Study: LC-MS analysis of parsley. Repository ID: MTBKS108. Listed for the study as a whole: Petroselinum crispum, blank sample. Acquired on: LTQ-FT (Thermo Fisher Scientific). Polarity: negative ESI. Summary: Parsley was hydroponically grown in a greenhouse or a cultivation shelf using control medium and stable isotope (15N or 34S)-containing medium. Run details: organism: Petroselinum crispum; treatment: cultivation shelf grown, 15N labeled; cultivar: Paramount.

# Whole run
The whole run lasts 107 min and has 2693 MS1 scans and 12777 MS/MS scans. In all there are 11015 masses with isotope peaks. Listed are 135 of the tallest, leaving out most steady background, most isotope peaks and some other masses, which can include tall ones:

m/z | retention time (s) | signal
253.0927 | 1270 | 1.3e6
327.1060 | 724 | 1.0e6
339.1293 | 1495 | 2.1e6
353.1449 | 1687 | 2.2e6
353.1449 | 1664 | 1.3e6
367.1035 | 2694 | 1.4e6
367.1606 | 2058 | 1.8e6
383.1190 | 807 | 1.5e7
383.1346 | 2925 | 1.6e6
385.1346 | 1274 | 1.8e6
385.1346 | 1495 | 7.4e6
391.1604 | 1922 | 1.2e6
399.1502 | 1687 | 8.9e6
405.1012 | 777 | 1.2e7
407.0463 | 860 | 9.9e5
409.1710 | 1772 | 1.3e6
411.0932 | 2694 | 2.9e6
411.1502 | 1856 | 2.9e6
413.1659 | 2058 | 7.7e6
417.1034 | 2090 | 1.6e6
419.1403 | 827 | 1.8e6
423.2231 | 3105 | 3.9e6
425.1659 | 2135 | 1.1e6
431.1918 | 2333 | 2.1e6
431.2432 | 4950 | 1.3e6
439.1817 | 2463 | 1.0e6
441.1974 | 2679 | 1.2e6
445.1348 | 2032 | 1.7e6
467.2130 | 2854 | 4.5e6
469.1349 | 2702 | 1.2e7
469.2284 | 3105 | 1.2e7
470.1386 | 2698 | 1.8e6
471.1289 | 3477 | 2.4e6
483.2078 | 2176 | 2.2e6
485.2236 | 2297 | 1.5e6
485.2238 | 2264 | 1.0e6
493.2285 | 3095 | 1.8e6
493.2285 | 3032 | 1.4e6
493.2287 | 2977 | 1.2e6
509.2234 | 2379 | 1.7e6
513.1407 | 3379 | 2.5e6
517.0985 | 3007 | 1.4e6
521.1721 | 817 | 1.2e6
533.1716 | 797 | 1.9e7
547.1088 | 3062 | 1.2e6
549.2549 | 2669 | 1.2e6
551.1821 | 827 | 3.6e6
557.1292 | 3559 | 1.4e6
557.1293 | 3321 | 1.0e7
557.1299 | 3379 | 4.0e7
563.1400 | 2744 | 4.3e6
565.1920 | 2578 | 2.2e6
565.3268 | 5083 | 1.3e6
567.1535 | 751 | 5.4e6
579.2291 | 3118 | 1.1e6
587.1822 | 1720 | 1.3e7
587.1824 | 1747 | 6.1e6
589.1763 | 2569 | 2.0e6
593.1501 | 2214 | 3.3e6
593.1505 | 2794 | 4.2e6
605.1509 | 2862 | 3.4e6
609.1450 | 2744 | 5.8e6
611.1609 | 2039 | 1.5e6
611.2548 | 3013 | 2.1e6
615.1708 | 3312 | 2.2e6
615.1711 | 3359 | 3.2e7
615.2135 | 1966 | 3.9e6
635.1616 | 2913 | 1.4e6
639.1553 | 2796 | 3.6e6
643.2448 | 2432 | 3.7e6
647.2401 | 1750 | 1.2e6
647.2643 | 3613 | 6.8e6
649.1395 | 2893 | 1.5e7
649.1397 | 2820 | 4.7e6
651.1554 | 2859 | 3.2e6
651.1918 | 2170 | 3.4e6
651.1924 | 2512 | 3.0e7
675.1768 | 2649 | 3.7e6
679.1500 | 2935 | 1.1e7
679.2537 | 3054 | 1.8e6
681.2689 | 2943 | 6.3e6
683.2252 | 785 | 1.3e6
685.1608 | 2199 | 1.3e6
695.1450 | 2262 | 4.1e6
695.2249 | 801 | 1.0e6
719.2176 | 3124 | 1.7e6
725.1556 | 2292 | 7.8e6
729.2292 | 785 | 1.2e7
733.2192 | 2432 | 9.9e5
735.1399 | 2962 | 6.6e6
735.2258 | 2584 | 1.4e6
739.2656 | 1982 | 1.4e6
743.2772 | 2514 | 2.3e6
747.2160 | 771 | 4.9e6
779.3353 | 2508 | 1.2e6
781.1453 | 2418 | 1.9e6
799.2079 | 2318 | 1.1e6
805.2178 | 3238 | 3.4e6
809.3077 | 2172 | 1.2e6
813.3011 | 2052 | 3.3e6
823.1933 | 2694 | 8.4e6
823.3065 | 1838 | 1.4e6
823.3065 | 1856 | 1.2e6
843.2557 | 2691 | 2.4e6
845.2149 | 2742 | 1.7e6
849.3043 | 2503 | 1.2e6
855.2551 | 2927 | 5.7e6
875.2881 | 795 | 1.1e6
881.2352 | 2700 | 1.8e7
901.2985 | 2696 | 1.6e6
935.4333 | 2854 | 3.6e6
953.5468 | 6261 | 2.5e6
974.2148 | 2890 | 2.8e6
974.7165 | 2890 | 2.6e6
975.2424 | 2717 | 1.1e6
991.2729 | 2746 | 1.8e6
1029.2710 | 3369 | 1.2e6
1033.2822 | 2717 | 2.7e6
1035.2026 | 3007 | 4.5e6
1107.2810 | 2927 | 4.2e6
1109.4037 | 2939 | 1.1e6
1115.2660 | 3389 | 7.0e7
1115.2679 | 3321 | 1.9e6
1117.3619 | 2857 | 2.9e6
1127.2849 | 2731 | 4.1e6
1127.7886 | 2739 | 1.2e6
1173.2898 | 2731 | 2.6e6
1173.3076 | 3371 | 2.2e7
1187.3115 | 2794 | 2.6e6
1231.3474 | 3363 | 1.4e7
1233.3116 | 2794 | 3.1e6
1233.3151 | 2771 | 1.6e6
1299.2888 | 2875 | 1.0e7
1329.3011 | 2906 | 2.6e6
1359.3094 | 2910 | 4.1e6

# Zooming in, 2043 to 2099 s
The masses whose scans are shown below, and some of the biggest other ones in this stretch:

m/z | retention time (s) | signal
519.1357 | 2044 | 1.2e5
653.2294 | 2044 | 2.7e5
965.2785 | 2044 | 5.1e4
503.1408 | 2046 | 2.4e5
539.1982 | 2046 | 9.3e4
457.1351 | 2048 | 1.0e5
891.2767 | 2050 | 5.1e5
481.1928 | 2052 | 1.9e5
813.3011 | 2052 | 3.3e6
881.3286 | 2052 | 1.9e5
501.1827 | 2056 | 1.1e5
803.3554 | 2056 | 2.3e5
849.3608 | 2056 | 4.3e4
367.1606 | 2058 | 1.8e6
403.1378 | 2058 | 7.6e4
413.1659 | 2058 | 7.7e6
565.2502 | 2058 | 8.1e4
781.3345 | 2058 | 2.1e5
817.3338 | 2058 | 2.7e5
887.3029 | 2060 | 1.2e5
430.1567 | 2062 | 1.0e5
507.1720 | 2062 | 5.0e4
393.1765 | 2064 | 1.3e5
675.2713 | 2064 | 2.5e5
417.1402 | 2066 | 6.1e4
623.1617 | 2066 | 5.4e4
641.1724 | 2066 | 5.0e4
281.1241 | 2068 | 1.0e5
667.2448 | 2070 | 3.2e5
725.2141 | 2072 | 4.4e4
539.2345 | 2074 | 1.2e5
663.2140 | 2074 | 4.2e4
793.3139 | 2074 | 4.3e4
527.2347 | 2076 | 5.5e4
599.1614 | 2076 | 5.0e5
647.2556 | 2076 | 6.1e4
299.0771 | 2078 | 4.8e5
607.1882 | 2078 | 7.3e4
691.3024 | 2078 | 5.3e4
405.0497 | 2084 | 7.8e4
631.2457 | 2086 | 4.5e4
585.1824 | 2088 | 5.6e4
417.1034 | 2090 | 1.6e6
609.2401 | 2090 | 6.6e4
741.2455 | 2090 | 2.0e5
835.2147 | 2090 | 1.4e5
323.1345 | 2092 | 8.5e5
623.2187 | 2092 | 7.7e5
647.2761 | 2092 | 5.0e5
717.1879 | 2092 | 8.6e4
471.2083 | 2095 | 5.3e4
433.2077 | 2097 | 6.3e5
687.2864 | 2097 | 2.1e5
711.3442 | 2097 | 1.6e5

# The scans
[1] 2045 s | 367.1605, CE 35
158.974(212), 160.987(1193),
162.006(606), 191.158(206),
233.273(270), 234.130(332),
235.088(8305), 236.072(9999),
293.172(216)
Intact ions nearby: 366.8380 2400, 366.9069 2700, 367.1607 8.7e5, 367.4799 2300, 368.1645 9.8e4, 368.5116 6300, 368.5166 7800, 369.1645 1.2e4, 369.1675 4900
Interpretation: Ion formula C15H27O10-; adduct and structure open. A better scan would help confirm this. Some main peaks are unassigned, so the spectrum may be mixed.

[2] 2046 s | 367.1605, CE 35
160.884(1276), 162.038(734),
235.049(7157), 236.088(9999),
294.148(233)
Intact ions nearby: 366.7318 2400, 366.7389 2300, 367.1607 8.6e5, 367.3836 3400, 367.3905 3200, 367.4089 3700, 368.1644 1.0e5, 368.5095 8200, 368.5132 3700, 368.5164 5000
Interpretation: Ion formula C15H27O10-; adduct and structure open. A better scan would help confirm this.

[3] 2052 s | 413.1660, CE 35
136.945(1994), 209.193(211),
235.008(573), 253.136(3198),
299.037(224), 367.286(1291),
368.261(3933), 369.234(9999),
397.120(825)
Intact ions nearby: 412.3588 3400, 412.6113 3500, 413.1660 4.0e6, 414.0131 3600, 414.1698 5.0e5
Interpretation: Elutes with scan 1, and together they fit one molecule, C15H28O10, as [M-H]- there and [M+HCOO]- here. So this ion is probably C16H29O12-.

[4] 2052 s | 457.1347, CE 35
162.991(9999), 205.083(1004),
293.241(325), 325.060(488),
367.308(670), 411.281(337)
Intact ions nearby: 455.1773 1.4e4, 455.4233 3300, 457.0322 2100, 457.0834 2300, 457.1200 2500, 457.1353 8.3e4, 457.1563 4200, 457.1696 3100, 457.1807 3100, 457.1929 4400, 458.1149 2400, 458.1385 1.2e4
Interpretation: Formula candidates: C14H26N4O11P- 0.11.

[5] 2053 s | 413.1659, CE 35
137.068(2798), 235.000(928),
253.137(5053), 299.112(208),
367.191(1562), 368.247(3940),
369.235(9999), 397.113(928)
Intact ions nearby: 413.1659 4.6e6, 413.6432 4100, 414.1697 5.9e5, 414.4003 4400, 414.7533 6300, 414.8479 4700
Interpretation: Comes out with scan 1, and the two masses fit one molecule, C15H28O10, as [M-H]- there and [M+HCOO]- here. The ion is then C16H29O12-.

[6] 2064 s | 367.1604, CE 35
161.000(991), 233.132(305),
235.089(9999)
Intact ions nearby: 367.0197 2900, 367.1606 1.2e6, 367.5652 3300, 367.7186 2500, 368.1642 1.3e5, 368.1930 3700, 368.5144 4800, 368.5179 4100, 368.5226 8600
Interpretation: Formula candidates: C19H25ClFN2O2- 0.76. If right, neutral C19H26ClFN2O2, [M-H]-.

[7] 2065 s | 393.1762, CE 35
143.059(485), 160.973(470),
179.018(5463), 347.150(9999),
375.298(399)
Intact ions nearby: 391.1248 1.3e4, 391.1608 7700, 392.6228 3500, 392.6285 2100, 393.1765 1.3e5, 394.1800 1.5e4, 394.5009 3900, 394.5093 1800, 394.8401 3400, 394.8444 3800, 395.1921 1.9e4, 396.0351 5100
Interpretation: Ion formula C17H29O10-; adduct and structure open. A better scan would help confirm this. Some main peaks are unassigned, so the spectrum may be mixed.

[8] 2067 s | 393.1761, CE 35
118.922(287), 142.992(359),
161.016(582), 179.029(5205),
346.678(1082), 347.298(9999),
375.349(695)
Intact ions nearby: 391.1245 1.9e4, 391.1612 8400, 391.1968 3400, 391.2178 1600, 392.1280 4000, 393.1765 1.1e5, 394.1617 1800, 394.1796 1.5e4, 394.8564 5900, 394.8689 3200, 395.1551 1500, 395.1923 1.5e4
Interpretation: Ion formula C17H29O10-; adduct and structure open. A better scan would help confirm this. Some main peaks are unassigned, so the spectrum may be mixed.

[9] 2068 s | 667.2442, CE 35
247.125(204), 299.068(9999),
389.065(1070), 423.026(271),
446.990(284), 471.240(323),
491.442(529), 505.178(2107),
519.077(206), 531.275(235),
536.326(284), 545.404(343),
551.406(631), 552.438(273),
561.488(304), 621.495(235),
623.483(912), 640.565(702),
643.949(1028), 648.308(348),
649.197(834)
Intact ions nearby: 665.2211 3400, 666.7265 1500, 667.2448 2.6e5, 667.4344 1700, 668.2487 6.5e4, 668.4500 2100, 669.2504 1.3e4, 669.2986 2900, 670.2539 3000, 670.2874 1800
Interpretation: Formula candidates: C32H45O11P2- 0.13.

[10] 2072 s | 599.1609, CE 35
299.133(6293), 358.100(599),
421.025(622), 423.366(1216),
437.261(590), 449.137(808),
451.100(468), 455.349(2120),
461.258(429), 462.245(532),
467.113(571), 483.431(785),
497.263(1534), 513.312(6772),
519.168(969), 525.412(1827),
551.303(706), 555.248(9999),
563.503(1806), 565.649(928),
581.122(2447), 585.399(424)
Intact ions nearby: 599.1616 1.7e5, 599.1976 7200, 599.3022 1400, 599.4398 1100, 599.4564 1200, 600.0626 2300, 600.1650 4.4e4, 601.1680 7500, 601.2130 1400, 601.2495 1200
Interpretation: Best ion formula, uncertain: C26H31O16-. Some main peaks are unassigned, so the spectrum may be mixed.

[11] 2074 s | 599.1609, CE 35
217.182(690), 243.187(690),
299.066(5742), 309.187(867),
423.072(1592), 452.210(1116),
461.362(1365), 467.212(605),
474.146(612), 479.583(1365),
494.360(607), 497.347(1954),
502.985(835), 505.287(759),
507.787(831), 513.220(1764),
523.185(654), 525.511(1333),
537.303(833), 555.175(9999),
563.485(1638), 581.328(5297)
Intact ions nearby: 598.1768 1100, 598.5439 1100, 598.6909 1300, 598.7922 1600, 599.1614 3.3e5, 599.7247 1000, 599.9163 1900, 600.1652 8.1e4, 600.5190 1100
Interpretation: Best ion formula, uncertain: C26H31O16-. Some main peaks are unassigned, so the spectrum may be mixed.

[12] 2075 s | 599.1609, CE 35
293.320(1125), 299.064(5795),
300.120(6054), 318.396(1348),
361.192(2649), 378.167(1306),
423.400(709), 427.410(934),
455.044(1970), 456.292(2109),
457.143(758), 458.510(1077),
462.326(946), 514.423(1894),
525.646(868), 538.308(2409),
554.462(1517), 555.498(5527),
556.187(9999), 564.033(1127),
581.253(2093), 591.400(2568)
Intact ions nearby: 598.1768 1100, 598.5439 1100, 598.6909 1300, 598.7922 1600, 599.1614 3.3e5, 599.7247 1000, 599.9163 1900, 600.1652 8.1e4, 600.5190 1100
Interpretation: Best ion formula, uncertain: C26H31O16-. A better scan would help confirm this. Some main peaks are unassigned, so the spectrum may be mixed.

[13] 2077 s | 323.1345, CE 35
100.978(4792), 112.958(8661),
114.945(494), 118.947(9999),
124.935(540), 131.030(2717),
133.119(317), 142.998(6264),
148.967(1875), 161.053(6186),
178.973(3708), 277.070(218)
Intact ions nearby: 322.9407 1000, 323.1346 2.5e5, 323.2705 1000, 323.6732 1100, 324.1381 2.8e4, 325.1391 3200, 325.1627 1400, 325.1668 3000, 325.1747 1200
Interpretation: Ion formula C13H23O9-; adduct and structure open. A better scan would help confirm this. Some main peaks are unassigned, so the spectrum may be mixed.

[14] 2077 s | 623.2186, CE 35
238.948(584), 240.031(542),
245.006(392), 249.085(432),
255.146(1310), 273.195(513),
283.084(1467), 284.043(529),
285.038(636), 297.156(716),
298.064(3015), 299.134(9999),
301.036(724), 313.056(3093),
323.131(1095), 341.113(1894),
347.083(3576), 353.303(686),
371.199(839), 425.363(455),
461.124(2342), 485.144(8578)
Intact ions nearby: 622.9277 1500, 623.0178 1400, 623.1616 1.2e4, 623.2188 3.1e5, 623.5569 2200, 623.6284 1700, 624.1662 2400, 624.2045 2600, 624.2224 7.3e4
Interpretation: Formula candidates: C20H40N4O16P- 0.46.

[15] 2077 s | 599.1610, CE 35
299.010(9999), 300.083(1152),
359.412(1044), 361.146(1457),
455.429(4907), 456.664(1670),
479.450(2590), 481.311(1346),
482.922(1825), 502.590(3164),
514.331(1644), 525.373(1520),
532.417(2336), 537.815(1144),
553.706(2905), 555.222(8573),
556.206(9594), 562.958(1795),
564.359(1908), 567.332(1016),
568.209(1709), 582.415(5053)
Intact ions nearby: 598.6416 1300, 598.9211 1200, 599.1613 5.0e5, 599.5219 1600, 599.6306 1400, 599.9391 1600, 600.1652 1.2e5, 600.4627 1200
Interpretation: Best ion formula, uncertain: C26H31O16-. Some main peaks are unassigned, so the spectrum may be mixed.

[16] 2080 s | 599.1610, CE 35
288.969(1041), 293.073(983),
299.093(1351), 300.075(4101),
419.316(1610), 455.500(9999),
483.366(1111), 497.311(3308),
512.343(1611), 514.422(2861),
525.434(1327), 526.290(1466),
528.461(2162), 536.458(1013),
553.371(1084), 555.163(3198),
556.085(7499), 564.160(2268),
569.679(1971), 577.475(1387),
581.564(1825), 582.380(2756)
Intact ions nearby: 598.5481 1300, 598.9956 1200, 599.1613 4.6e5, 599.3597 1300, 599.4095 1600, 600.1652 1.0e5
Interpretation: Best ion formula, uncertain: C26H31O16-. Some main peaks are unassigned, so the spectrum may be mixed.

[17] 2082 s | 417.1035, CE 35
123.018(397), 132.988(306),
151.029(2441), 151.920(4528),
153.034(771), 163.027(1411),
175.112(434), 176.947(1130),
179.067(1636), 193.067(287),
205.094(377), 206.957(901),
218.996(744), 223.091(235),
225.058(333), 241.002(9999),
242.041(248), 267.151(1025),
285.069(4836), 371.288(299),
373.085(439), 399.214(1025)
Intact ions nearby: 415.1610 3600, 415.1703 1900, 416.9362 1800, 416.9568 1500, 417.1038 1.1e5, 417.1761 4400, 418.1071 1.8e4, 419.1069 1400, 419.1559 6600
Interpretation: Ion formula C17H21O12-; adduct and structure open. A better scan would help confirm this. Some main peaks are unassigned, so the spectrum may be mixed.

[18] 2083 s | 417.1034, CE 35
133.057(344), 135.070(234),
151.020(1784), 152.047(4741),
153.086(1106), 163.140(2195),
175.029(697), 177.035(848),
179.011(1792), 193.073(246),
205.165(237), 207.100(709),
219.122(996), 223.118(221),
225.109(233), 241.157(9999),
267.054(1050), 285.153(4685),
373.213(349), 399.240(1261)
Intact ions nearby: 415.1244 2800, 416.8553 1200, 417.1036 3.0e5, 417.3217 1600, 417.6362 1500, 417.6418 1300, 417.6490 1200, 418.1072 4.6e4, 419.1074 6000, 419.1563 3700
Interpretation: Ion formula C17H21O12-; adduct and structure open. A better scan would help confirm this. Some main peaks are unassigned, so the spectrum may be mixed.

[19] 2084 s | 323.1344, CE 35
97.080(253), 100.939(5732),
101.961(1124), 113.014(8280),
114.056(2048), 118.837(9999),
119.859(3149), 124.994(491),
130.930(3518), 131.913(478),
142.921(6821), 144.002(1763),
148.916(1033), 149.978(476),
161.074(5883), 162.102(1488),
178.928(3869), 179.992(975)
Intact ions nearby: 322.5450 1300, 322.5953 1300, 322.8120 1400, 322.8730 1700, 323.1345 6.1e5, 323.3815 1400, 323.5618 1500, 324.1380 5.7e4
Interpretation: Ion formula C13H23O9-; adduct and structure open. A better scan would help confirm this. Some main peaks are unassigned, so the spectrum may be mixed.

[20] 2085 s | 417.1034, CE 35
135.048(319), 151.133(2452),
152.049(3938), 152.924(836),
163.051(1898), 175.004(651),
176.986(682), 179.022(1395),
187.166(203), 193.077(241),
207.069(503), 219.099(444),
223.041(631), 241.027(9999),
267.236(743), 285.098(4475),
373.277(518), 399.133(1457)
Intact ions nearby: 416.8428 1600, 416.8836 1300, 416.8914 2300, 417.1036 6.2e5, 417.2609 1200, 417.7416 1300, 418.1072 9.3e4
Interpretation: Ion formula C17H21O12-; adduct and structure open. A better scan would help confirm this. Some main peaks are unassigned, so the spectrum may be mixed.

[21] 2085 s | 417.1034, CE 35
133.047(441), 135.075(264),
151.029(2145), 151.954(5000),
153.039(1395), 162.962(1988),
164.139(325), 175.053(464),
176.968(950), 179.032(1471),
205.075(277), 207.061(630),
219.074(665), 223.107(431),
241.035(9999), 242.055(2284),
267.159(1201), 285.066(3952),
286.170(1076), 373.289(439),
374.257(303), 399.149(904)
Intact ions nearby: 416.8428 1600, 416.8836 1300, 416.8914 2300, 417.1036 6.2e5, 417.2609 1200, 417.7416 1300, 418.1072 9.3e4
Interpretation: Ion formula C17H21O12-; adduct and structure open. A better scan would help confirm this. Some main peaks are unassigned, so the spectrum may be mixed.

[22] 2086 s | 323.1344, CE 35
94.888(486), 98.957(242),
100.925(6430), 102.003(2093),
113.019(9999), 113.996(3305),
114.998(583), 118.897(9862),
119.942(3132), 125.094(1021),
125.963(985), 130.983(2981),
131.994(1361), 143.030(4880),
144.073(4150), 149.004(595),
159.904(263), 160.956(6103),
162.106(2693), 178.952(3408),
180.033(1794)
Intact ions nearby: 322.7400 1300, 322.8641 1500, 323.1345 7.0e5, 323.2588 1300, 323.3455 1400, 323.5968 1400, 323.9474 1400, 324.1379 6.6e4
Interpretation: Ion formula C13H23O9-; adduct and structure open. A better scan would help confirm this. Some main peaks are unassigned, so the spectrum may be mixed.

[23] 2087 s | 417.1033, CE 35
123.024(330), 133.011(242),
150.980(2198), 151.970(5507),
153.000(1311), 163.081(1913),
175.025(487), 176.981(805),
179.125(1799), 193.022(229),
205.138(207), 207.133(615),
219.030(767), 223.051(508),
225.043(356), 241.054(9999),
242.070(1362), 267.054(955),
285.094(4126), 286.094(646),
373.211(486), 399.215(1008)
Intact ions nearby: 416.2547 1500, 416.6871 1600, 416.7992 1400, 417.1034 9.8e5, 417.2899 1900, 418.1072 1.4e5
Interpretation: Ion formula C17H21O12-; adduct and structure open. A better scan would help confirm this. Some main peaks are unassigned, so the spectrum may be mixed.

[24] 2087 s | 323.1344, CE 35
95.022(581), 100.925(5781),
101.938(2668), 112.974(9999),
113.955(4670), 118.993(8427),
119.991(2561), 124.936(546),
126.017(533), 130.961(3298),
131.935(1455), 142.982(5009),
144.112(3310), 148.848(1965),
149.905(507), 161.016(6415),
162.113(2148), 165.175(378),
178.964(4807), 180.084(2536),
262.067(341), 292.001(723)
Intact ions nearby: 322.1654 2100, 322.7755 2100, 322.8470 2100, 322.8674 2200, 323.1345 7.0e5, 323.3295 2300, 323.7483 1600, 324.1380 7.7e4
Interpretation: Ion formula C13H23O9-; adduct and structure open. A better scan would help confirm this. Some main peaks are unassigned, so the spectrum may be mixed.

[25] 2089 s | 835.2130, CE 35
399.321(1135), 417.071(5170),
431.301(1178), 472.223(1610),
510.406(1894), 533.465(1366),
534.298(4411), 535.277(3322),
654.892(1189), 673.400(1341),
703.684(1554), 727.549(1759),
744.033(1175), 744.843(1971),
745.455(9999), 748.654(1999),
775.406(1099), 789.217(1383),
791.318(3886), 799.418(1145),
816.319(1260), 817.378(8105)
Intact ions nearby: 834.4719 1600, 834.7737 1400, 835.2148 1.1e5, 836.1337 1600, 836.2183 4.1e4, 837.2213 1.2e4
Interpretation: Ion formula C34H43O24-; adduct and structure open. Another ion of the same compound would help confirm this. Some main peaks are unassigned, so the spectrum may be mixed.

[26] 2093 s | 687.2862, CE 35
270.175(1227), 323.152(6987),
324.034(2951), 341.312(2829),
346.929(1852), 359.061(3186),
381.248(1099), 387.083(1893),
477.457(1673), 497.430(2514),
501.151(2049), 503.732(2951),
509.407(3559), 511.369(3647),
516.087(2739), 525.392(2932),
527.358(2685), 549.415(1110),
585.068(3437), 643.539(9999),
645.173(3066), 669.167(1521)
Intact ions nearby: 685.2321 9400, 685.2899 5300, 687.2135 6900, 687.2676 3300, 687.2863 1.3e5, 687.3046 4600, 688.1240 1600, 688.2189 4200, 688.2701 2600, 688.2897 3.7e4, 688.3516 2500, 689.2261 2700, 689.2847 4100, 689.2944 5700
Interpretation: Best ion formula, uncertain: C32H47O16-. Some main peaks are unassigned, so the spectrum may be mixed.

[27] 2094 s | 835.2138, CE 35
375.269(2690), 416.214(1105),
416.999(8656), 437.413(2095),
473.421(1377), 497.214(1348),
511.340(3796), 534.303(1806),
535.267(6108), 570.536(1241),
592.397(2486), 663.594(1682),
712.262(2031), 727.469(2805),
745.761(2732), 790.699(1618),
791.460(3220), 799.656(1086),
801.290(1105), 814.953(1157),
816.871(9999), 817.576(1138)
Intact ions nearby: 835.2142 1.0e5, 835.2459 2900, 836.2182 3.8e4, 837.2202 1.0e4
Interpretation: Ion formula C34H43O24-; adduct and structure open. Another ion of the same compound would help confirm this. Some main peaks are unassigned, so the spectrum may be mixed.

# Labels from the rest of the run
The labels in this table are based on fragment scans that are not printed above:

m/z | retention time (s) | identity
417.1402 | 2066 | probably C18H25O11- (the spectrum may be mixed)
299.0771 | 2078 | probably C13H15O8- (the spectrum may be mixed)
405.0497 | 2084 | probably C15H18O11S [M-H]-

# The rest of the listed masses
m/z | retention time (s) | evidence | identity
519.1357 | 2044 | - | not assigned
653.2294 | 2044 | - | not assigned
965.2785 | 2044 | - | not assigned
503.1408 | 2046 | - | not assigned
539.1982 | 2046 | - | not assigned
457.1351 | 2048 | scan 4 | not assigned
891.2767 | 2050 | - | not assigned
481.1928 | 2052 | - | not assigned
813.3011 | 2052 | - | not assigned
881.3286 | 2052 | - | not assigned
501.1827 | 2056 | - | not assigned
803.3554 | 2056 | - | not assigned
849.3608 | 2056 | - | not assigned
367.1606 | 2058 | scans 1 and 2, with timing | probably [M-H]- of the molecule that gives 413.1659 (tentatively C15H28O10)
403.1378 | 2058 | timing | probably [M+Cl]- of the molecule that gives 413.1659 (tentatively C15H28O10)
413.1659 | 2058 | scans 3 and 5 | tentatively C16H29O12- (the spectrum may be mixed), which with 367.1606, 403.1378 and 430.1567 fits [M+HCOO]- of C15H28O10
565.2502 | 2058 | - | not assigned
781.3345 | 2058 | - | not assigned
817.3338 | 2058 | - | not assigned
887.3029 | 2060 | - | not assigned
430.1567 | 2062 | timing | probably [M+NO3]- of the molecule that gives 413.1659 (tentatively C15H28O10)
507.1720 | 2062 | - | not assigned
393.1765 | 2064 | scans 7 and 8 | probably C17H29O10- (the spectrum may be mixed)
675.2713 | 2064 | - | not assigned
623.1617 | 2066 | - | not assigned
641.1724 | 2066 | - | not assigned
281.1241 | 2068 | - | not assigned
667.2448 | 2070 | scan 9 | not assigned
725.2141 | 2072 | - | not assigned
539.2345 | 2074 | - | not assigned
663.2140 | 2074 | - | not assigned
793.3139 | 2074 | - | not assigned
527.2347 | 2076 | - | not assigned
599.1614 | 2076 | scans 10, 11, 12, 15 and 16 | tentatively C26H31O16- (the spectrum may be mixed)
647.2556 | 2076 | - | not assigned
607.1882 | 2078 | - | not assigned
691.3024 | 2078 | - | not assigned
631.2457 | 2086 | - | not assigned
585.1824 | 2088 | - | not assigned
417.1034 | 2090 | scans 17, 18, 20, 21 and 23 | probably C17H21O12- (the spectrum may be mixed)
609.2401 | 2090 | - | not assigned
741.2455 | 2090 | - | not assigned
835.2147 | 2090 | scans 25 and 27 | probably C34H43O24- (the spectrum may be mixed)
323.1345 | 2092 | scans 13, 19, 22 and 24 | probably C13H23O9- (the spectrum may be mixed)
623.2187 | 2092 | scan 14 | not assigned
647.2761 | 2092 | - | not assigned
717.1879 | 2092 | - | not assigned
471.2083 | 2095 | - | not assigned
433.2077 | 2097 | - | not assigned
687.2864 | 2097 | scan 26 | tentatively C32H47O16- (the spectrum may be mixed)
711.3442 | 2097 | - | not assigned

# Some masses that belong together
- At 2058 s, 4 masses probably come from one molecule, C15H28O10: 413.1659 [M+HCOO]-, 367.1606 [M-H]-, 403.1378 [M+Cl]- and 430.1567 [M+NO3]-.